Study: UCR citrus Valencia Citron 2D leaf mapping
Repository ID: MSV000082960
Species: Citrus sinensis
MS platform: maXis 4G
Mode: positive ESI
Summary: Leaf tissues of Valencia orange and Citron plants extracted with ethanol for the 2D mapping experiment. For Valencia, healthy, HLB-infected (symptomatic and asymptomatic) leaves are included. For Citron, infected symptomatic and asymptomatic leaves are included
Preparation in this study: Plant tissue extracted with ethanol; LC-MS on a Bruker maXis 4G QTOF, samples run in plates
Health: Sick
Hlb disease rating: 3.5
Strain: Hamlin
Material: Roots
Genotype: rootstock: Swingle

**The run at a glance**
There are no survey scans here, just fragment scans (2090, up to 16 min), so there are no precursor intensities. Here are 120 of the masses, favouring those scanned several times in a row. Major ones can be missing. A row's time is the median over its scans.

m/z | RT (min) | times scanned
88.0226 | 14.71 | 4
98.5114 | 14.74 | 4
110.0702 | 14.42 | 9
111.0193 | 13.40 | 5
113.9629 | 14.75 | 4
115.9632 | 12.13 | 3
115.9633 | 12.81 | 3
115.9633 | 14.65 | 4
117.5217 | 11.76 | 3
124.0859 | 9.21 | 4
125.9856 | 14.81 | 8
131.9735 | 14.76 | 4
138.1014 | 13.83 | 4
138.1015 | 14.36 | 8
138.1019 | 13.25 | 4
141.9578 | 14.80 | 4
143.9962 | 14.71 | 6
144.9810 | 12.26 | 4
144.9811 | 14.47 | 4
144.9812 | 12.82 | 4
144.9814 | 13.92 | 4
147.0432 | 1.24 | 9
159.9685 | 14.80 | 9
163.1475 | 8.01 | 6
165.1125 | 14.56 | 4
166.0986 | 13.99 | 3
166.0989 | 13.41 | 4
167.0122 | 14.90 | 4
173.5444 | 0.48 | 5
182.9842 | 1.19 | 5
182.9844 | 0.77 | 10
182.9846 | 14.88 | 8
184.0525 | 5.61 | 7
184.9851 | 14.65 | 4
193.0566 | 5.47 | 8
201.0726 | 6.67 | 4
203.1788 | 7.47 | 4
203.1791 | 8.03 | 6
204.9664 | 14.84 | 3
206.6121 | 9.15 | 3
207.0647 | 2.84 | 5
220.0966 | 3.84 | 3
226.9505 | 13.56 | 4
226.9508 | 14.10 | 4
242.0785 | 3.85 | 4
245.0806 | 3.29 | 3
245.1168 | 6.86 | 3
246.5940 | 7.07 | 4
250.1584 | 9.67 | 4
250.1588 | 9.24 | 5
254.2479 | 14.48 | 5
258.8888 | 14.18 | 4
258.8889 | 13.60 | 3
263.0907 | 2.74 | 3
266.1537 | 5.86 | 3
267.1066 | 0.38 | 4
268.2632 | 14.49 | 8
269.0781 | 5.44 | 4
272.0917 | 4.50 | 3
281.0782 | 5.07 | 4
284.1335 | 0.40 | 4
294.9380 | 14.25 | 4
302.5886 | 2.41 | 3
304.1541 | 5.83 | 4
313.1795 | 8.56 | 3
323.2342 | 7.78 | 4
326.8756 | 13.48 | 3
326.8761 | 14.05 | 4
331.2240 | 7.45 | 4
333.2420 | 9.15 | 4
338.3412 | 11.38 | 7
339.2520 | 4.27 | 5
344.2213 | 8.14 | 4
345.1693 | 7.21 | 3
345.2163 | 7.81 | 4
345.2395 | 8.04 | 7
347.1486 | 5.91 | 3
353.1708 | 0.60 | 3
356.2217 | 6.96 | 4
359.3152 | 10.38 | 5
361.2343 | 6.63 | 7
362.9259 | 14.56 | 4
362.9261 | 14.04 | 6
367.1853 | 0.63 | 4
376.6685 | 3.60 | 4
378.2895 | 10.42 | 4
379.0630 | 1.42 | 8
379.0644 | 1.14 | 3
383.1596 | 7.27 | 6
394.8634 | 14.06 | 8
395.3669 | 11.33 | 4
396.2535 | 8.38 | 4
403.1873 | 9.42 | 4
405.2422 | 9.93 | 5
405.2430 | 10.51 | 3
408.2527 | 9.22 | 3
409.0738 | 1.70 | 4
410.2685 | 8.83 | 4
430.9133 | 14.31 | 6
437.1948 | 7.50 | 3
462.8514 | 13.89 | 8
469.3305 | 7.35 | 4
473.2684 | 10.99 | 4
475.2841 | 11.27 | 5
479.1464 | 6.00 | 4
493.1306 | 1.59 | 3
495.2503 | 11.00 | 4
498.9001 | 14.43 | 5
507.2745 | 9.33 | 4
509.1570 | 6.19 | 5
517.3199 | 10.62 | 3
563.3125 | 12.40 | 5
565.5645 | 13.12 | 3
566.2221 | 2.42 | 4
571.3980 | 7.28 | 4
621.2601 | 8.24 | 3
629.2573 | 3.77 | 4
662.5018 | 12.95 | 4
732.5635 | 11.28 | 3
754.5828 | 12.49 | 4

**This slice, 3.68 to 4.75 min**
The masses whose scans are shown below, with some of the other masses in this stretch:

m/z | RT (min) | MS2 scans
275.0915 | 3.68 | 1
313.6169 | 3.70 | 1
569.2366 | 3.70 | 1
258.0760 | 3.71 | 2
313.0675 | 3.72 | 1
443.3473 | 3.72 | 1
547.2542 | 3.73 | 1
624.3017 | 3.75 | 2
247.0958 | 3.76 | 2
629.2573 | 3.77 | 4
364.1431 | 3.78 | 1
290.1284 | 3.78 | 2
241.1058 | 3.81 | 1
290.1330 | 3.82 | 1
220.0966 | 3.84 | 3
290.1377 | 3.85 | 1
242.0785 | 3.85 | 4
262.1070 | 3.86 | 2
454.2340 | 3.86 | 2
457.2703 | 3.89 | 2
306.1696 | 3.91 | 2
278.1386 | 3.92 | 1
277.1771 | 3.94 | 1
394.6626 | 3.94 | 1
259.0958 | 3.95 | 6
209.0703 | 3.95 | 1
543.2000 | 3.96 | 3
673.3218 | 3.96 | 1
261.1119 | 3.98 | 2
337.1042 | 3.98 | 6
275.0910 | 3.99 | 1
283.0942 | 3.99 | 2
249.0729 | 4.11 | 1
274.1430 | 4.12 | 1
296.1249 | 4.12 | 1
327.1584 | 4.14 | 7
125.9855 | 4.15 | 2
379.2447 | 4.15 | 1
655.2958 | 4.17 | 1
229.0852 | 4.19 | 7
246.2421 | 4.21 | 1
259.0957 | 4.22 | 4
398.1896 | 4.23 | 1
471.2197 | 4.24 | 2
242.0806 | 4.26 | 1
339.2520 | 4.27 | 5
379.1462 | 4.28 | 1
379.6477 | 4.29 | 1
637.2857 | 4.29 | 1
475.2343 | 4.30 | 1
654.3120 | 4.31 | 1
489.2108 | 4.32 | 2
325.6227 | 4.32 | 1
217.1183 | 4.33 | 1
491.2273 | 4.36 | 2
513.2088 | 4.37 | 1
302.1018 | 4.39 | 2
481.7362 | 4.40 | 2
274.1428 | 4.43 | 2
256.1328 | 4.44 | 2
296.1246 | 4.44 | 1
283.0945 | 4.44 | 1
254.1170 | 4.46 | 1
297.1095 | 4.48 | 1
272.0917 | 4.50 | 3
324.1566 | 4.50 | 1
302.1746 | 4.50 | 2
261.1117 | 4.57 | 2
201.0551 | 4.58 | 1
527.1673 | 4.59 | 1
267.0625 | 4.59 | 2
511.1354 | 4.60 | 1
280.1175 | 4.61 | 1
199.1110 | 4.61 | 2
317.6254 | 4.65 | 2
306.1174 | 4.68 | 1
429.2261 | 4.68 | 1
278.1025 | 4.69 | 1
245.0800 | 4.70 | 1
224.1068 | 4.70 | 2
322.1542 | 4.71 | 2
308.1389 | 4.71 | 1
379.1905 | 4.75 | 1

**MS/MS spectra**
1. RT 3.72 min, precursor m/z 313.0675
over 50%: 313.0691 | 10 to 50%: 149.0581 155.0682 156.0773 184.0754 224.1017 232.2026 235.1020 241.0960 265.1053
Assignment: No annotation.

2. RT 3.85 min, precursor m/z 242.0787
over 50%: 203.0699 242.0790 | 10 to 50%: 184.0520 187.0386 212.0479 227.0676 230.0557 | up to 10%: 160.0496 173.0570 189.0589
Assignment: Tentative composition C12H13NNaO3+. This scan alone may not settle the call.
Annotated peaks: 242.0790: precursor; 203.0699: C12H11O3+; 187.0386: C11H7O3+; 173.0570: C9H10NaO2+

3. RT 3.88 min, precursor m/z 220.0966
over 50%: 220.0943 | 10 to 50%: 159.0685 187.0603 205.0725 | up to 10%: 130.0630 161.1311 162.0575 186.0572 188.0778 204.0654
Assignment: The ion is C12H14NO3+. This scan alone may not settle the call.
Annotated peaks: 220.0943: precursor; 204.0654: C11H10NO3+; 130.0630: C9H8N+

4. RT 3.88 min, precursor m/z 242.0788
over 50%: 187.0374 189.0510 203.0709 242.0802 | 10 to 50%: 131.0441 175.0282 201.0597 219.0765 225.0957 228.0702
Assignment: Tentative composition C12H13NNaO3+. This scan alone may not settle the call.

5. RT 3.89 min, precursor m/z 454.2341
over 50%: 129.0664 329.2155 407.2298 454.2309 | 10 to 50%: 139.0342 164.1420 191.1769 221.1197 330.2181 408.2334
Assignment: Unassigned.

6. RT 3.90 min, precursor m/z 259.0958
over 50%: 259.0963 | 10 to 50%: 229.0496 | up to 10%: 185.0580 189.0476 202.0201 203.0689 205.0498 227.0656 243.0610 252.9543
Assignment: The ion is C15H15O4+.

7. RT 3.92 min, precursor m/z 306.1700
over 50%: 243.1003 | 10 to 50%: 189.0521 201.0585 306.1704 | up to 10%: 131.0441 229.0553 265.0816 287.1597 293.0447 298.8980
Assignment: Tentative composition C17H24NO4+.
Annotated peaks: 306.1704: precursor; 243.1003: C15H15O3+; 189.0521: C11H9O3+

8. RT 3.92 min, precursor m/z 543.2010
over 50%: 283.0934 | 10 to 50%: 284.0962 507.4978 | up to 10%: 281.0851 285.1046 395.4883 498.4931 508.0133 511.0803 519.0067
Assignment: The ion is C30H32NaO8+. This scan alone may not settle the call.

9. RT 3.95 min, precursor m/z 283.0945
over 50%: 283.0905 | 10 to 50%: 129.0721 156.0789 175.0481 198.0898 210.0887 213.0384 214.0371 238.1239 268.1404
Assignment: Tentative composition C15H16NaO4+. Another ion of the same compound would help confirm this.

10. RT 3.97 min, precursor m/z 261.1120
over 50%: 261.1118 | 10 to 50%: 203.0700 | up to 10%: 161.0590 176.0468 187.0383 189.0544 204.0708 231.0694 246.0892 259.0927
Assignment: The ion is C15H17O4+.
Annotated peaks: 261.1118: precursor; 203.0700: C12H11O3+; 189.0544: C11H9O3+; 187.0383: C11H7O3+; 161.0590: C10H9O2+

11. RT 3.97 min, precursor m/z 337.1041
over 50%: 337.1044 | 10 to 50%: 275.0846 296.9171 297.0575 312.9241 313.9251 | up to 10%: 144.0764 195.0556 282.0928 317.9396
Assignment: Tentative composition C18H18NaO5+. This scan alone may not settle the call.

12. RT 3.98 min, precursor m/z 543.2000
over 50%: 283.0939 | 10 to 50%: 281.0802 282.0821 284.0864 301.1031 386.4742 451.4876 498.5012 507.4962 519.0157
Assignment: The ion is C30H32NaO8+. This scan alone may not settle the call.
Annotated peaks: 281.0802: C17H13O4+

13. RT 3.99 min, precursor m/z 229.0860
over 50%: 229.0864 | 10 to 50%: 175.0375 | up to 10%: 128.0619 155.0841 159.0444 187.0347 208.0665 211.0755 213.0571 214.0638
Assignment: The ion is C14H13O3+.
Annotated peaks: 229.0864: precursor; 211.0755: C14H11O2+; 175.0375: C10H7O3+; 159.0444: C10H7O2+; 155.0841: C12H11+
Chance of each structure: angenomalin, C=C(C)C1Cc2c(ccc3ccc(=O)oc23)O1 as [M+H]+ (0.07); Marmesin, CC(C)(O)C1Cc2cc3ccc(=O)oc3cc2O1 as [M+H-H2O]+ (0.06); 2-prop-1-en-2-yl-2,3-dihydrofuro[2,3-g]chromen-6-one, C=C(C)C1Cc2cc3oc(=O)ccc3cc2O1 as [M+H]+ (0.05); something else (0.82)

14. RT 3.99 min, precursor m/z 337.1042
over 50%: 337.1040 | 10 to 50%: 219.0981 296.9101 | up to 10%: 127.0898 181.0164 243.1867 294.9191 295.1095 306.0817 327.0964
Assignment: Tentative composition C18H18NaO5+. This scan alone may not settle the call.

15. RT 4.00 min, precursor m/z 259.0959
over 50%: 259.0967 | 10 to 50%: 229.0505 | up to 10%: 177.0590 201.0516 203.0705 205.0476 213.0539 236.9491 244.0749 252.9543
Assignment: [M+H]+ of C15H14O4; a weak lead is Xanthoxyletin, COc1c2c(cc3oc(=O)ccc13)OC(C)(C)C=C2 or something close to it.
Annotated peaks: 259.0967: precursor; 229.0505: C13H9O4+; 213.0539: C13H9O3+; 205.0476: C11H9O4+; 203.0705: C12H11O3+
Chance of each structure for C15H14O4 [M+H]+: Xanthoxyletin, COc1c2c(cc3oc(=O)ccc13)OC(C)(C)C=C2 (0.20); 5-Methoxyseselin, COc1cc2c(c3oc(=O)ccc13)C=CC(C)(C)O2 (0.13); Alloxanthoxyletin, COc1cc2oc(=O)ccc2c2c1C=CC(C)(C)O2 (0.08); Luvangetin, COc1c2c(cc3ccc(=O)oc13)C=CC(C)(C)O2 (0.04); something else (0.55)

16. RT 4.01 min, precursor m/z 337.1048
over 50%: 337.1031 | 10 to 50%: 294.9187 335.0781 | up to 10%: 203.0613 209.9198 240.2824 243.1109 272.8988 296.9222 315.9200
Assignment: Tentative composition C18H18NaO5+. This scan alone may not settle the call.

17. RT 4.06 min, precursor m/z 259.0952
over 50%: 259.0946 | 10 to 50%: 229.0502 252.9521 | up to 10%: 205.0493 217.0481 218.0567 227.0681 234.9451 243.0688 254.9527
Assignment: Tentative composition C15H15O4+. May be an in-source fragment.

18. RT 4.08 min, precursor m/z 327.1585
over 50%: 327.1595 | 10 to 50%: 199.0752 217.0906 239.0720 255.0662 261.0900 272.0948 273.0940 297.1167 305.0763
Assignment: Tentative composition C20H23O4+.

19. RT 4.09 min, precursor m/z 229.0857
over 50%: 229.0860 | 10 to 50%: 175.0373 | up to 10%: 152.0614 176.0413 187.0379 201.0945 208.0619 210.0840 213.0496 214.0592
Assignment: The ion is C14H13O3+.
Annotated peaks: 229.0860: precursor; 187.0379: C11H7O3+; 175.0373: C10H7O3+

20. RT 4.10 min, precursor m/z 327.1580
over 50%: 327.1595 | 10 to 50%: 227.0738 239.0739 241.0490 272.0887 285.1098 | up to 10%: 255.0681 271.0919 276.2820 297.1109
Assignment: Tentative composition C20H23O4+.

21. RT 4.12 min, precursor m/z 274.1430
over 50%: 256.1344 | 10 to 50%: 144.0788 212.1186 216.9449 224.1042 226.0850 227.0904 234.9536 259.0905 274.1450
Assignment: Likely formula C16H19NO3 ([M+H]+, ion C16H20NO3+).
Annotated peaks: 274.1450: precursor; 256.1344: C16H18NO2+; 226.0850: C14H12NO2+; 224.1042: C15H14NO+; 144.0788: C10H10N+
Chance of each structure for C16H19NO3 [M+H]+: Norpluviine, COc1cc2c(cc1O)CN1CCC3=CCC(O)C2C31 (0.10); something else (0.90)

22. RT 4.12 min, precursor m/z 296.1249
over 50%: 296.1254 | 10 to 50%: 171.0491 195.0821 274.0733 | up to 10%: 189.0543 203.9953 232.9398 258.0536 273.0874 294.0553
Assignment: The ion is C16H19NNaO3+. Another ion of the same compound would help confirm this.

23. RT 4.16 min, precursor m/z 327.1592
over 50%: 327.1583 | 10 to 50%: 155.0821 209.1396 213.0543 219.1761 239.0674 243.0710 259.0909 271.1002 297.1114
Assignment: The ion is C20H23O4+. This scan alone may not settle the call.

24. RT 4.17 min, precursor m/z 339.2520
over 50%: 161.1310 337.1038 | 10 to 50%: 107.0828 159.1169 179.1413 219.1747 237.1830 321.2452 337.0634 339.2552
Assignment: Tentative composition C20H35O4+.
Annotated peaks: 339.2552: precursor; 237.1830: C15H25O2+; 219.1747: C15H23O+; 179.1413: C12H19O+; 161.1310: C12H17+; 159.1169: C12H15+

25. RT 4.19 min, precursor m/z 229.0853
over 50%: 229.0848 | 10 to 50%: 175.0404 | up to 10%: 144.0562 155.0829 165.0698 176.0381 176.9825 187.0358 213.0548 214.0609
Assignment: Tentative composition C14H13O3+.

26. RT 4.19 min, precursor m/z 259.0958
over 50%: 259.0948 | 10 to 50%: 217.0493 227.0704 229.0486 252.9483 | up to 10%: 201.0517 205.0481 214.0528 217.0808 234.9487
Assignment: The ion is C15H15O4+.

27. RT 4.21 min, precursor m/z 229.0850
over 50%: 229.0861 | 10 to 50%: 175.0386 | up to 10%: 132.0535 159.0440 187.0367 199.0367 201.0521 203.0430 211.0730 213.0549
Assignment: The ion is C14H13O3+.
Annotated peaks: 229.0861: precursor; 213.0549: C13H9O3+; 211.0730: C14H11O2+; 201.0521: C12H9O3+; 199.0367: C12H7O3+; 187.0367: C11H7O3+; 175.0386: C10H7O3+; 159.0440: C10H7O2+

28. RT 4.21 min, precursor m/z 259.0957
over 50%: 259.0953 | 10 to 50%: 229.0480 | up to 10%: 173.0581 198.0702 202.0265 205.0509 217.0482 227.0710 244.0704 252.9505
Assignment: The ion is C15H15O4+.
Annotated peaks: 259.0953: precursor; 229.0480: C13H9O4+; 227.0710: C14H11O3+; 217.0482: C12H9O4+; 173.0581: C11H9O2+
Chance of each structure for C15H14O4 [M+H]+: Xanthoxyletin, COc1c2c(cc3oc(=O)ccc13)OC(C)(C)C=C2 (0.09); 5-Methoxyseselin, COc1cc2c(c3oc(=O)ccc13)C=CC(C)(C)O2 (0.06); 4-methoxy-8,8-dimethylpyrano[2,3-f]chromen-2-one, COc1cc(=O)oc2c3c(ccc12)OC(C)(C)C=C3 (0.05); Alloxanthoxyletin, COc1cc2oc(=O)ccc2c2c1C=CC(C)(C)O2 (0.04); something else (0.76)

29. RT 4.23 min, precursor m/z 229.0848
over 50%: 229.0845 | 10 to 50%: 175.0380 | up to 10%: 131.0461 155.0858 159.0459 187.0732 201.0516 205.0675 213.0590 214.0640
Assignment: Tentative composition C14H13O3+.

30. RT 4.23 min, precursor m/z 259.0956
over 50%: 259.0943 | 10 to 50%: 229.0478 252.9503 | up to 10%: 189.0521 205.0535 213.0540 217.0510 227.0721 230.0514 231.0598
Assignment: Tentative composition C15H15O4+.

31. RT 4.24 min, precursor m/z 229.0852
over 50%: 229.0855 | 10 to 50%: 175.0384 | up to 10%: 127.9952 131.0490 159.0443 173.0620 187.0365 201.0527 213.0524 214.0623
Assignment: Likely formula C14H12O3 ([M+H]+, ion C14H13O3+).
Annotated peaks: 229.0855: precursor; 213.0524: C13H9O3+; 201.0527: C12H9O3+; 187.0365: C11H7O3+; 175.0384: C10H7O3+; 159.0443: C10H7O2+; 131.0490: C9H7O+
Chance of each structure for C14H12O3 [M+H]+: Seselin, CC1(C)C=Cc2c(ccc3ccc(=O)oc23)O1 (0.09); 2,2-dimethylpyrano[2,3-b]chromen-5-one, CC1(C)C=Cc2c(oc3ccccc3c2=O)O1 (0.03); something else (0.88)

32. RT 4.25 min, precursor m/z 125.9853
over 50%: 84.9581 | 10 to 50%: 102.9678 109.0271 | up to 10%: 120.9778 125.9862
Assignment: Likely calcium adduct ion: CaC3H4NO2+.

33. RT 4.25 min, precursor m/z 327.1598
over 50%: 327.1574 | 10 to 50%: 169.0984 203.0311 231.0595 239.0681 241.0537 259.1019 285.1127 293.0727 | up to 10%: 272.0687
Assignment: Tentative composition C20H23O4+.

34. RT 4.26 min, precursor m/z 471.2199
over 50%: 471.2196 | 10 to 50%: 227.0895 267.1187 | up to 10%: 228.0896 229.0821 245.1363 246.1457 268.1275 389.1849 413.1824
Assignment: Likely formula C21H36O10 ([M+Na]+, ion C21H36NaO10+). This scan alone may not settle the call.
Annotated peaks: 471.2196: precursor; 267.1187: C12H20NaO5+

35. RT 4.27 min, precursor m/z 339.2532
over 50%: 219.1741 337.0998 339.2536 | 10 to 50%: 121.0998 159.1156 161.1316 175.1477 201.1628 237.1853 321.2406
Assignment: Likely formula C20H34O4 ([M+H]+, ion C20H35O4+).
Annotated peaks: 339.2536: precursor; 321.2406: C20H33O3+; 237.1853: C15H25O2+; 219.1741: C15H23O+; 175.1477: C13H19+; 161.1316: C12H17+; 159.1156: C12H15+; 121.0998: C9H13+

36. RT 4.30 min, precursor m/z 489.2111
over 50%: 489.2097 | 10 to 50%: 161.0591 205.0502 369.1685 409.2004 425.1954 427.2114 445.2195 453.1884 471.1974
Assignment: Likely formula C26H32O9 ([M+H]+, ion C26H33O9+).
Annotated peaks: 489.2097: precursor; 471.1974: C26H31O8+; 453.1884: C26H29O7+; 445.2195: C25H33O7+; 427.2114: C25H31O6+; 425.1954: C25H29O6+; 409.2004: C25H29O5+; 369.1685: C22H25O5+; 205.0502: C11H9O4+; 161.0591: C10H9O2+

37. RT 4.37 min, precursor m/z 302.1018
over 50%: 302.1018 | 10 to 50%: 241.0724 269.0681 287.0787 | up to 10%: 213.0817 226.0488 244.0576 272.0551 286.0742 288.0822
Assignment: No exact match. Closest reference: 2-hydroxy-1,3-dimethoxy-10-methylacridin-9-one, COc1cc2c(c(OC)c1O)c(=O)c1ccccc1n2C ([M+H]+ 286.1074), shifted by +15.9949 (+O). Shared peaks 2, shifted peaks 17. Likely C16H15NO5, observed as [M+H]+. Most simply an extra oxygen (hydroxylated or oxidized form), position undetermined. The formula is firmer than the structure.
Annotated peaks: 302.1018: precursor; 272.0551: C14H10NO5+; 244.0576: C13H10NO4+; 226.0488: C13H8NO3+

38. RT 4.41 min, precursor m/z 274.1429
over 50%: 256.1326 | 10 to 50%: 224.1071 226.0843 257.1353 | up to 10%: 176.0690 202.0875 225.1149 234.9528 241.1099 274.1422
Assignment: Likely formula C16H19NO3 ([M+H]+, ion C16H20NO3+). Likely class: Quinolines and derivatives.
Annotated peaks: 274.1422: precursor; 256.1326: C16H18NO2+; 226.0843: C14H12NO2+; 224.1071: C15H14NO+
Chance of each structure for C16H19NO3 [M+H]+: COc1c(C=CC(C)(C)O)c(=O)n(C)c2ccccc12 (0.45); something else (0.55)

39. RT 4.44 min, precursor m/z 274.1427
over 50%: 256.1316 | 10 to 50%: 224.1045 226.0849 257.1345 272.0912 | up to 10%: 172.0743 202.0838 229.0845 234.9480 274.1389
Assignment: Likely formula C16H19NO3 ([M+H]+, ion C16H20NO3+). Likely class: Quinolines and derivatives.
Annotated peaks: 256.1316: C16H18NO2+; 226.0849: C14H12NO2+; 224.1045: C15H14NO+; 202.0838: C12H12NO2+; 172.0743: C11H10NO+

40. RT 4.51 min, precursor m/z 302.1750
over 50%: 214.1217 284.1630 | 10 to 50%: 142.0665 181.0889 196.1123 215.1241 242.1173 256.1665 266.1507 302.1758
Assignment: Likely formula C18H23NO3 ([M+H]+, ion C18H24NO3+). Likely class: Indoles and derivatives.
Annotated peaks: 302.1758: precursor; 284.1630: C18H22NO2+; 266.1507: C18H20NO+; 256.1665: C17H22NO+; 242.1173: C15H16NO2+; 214.1217: C14H16NO+; 196.1123: C14H14N+

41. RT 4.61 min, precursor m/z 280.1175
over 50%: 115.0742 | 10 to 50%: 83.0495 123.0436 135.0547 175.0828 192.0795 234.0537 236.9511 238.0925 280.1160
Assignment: Candidate ion formulas, none certain: C14H18NO5+, score 0.78. The first would be C14H17NO5 as [M+H]+. If C14H18NO5+: fragment formulas: 123.0436 C7H7O2+, 115.0742 C6H11O2+, 83.0495 C5H7O+.

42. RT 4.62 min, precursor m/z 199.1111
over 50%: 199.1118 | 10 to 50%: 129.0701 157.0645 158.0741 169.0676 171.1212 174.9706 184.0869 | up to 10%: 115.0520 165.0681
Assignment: The ion is C14H15O+.
Annotated peaks: 199.1118: precursor; 165.0681: C13H9+; 157.0645: C11H9O+; 129.0701: C10H9+

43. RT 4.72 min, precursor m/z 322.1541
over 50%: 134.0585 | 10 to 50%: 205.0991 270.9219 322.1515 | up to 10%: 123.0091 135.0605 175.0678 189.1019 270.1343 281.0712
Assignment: Likely formula C19H19N3O2 ([M+H]+, ion C19H20N3O2+). This scan alone may not settle the call.
Annotated peaks: 322.1515: precursor; 205.0991: C16H13+; 189.1019: C11H13N2O+; 134.0585: C8H8NO+
Chance of each structure for C19H19N3O2 [M+H]+: CNc1ccccc1C(=O)N1CCOC(c2cccc(C#N)c2)C1 (in silico) (0.12); something else (0.88)

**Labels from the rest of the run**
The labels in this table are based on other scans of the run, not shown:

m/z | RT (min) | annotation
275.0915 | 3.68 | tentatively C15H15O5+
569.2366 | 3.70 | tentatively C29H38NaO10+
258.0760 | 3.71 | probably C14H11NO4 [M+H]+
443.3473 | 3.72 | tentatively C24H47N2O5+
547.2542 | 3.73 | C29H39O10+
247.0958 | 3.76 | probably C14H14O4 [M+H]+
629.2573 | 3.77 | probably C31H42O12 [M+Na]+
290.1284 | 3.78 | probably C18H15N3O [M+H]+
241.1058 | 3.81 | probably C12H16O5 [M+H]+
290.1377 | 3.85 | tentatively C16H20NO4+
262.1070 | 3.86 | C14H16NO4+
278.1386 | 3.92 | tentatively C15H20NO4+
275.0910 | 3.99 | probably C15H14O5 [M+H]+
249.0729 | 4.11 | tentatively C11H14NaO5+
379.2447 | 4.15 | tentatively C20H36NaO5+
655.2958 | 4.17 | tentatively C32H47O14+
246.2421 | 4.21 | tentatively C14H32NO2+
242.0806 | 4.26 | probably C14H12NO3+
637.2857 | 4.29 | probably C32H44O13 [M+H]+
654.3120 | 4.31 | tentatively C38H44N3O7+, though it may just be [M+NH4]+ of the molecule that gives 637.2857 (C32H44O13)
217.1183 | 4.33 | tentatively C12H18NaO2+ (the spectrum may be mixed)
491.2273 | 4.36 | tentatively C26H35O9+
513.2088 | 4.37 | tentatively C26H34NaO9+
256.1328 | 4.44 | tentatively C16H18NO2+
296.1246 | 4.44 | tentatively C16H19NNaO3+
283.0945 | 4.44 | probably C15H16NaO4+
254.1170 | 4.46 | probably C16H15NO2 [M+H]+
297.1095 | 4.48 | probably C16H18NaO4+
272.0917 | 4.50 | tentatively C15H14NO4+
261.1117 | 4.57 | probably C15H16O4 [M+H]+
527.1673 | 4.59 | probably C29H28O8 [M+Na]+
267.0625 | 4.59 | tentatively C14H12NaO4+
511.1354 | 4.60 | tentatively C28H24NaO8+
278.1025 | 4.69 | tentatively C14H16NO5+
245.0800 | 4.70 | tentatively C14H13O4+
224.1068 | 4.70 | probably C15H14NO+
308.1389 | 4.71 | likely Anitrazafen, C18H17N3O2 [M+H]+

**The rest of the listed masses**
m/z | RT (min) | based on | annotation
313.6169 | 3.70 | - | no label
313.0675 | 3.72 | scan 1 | no label
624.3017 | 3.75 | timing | probably [M+NH4]+ of the molecule that gives 629.2573 (C31H42O12)
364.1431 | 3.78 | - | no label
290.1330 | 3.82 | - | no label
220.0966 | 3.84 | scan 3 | probably C12H14NO3+
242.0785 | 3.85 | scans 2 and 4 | tentatively C12H13NNaO3+
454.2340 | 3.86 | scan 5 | no label
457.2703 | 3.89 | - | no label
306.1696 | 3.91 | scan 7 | tentatively C17H24NO4+
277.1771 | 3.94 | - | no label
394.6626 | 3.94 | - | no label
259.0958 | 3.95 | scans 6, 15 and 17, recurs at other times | tentatively Xanthoxyletin or an isomer, C15H14O4 [M+H]+ (perhaps background, or a peak's tail)
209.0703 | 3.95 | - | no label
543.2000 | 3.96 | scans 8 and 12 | probably C30H32NaO8+
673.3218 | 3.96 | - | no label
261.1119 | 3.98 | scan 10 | C15H17O4+
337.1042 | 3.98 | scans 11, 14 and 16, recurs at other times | tentatively C18H18NaO5+ (perhaps background, or a peak's tail)
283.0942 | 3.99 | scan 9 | tentatively C15H16NaO4+
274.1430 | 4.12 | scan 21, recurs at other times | probably C16H19NO3 [M+H]+ (perhaps background, or a peak's tail)
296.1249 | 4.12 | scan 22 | probably C16H19NNaO3+
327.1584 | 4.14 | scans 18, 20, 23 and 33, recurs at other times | tentatively C20H23O4+ (perhaps background, or a peak's tail)
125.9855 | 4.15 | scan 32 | probably a calcium adduct ion
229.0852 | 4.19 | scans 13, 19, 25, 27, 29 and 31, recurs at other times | probably C14H12O3 [M+H]+ (perhaps background, or a peak's tail)
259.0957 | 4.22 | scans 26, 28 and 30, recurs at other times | probably C15H15O4+ (perhaps background, or a peak's tail)
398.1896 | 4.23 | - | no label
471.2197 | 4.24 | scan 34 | probably C21H36O10 [M+Na]+
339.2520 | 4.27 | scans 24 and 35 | probably C20H34O4 [M+H]+
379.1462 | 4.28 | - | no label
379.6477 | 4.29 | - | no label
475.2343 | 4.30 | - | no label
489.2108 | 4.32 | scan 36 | probably C26H32O9 [M+H]+
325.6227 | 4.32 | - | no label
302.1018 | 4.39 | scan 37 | probably C16H15NO5 [M+H]+
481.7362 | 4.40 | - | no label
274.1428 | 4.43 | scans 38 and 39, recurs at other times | probably C16H19NO3 [M+H]+ (perhaps background, or a peak's tail)
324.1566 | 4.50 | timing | probably [M+Na]+ of the molecule that gives 302.1746 (C18H23NO3)
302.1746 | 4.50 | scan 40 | probably C18H23NO3 [M+H]+
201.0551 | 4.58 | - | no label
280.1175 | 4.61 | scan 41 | no label
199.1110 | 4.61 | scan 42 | C14H15O+
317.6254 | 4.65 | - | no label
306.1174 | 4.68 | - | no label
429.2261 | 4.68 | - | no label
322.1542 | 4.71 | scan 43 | probably C19H19N3O2 [M+H]+
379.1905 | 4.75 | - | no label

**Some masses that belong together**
- At 3.77 min, 2 masses probably come from one molecule, C31H42O12: 629.2573 [M+Na]+ and 624.3017 [M+NH4]+.
- At 4.50 min, 2 masses probably come from one molecule, C18H23NO3: 302.1746 [M+H]+ and 324.1566 [M+Na]+.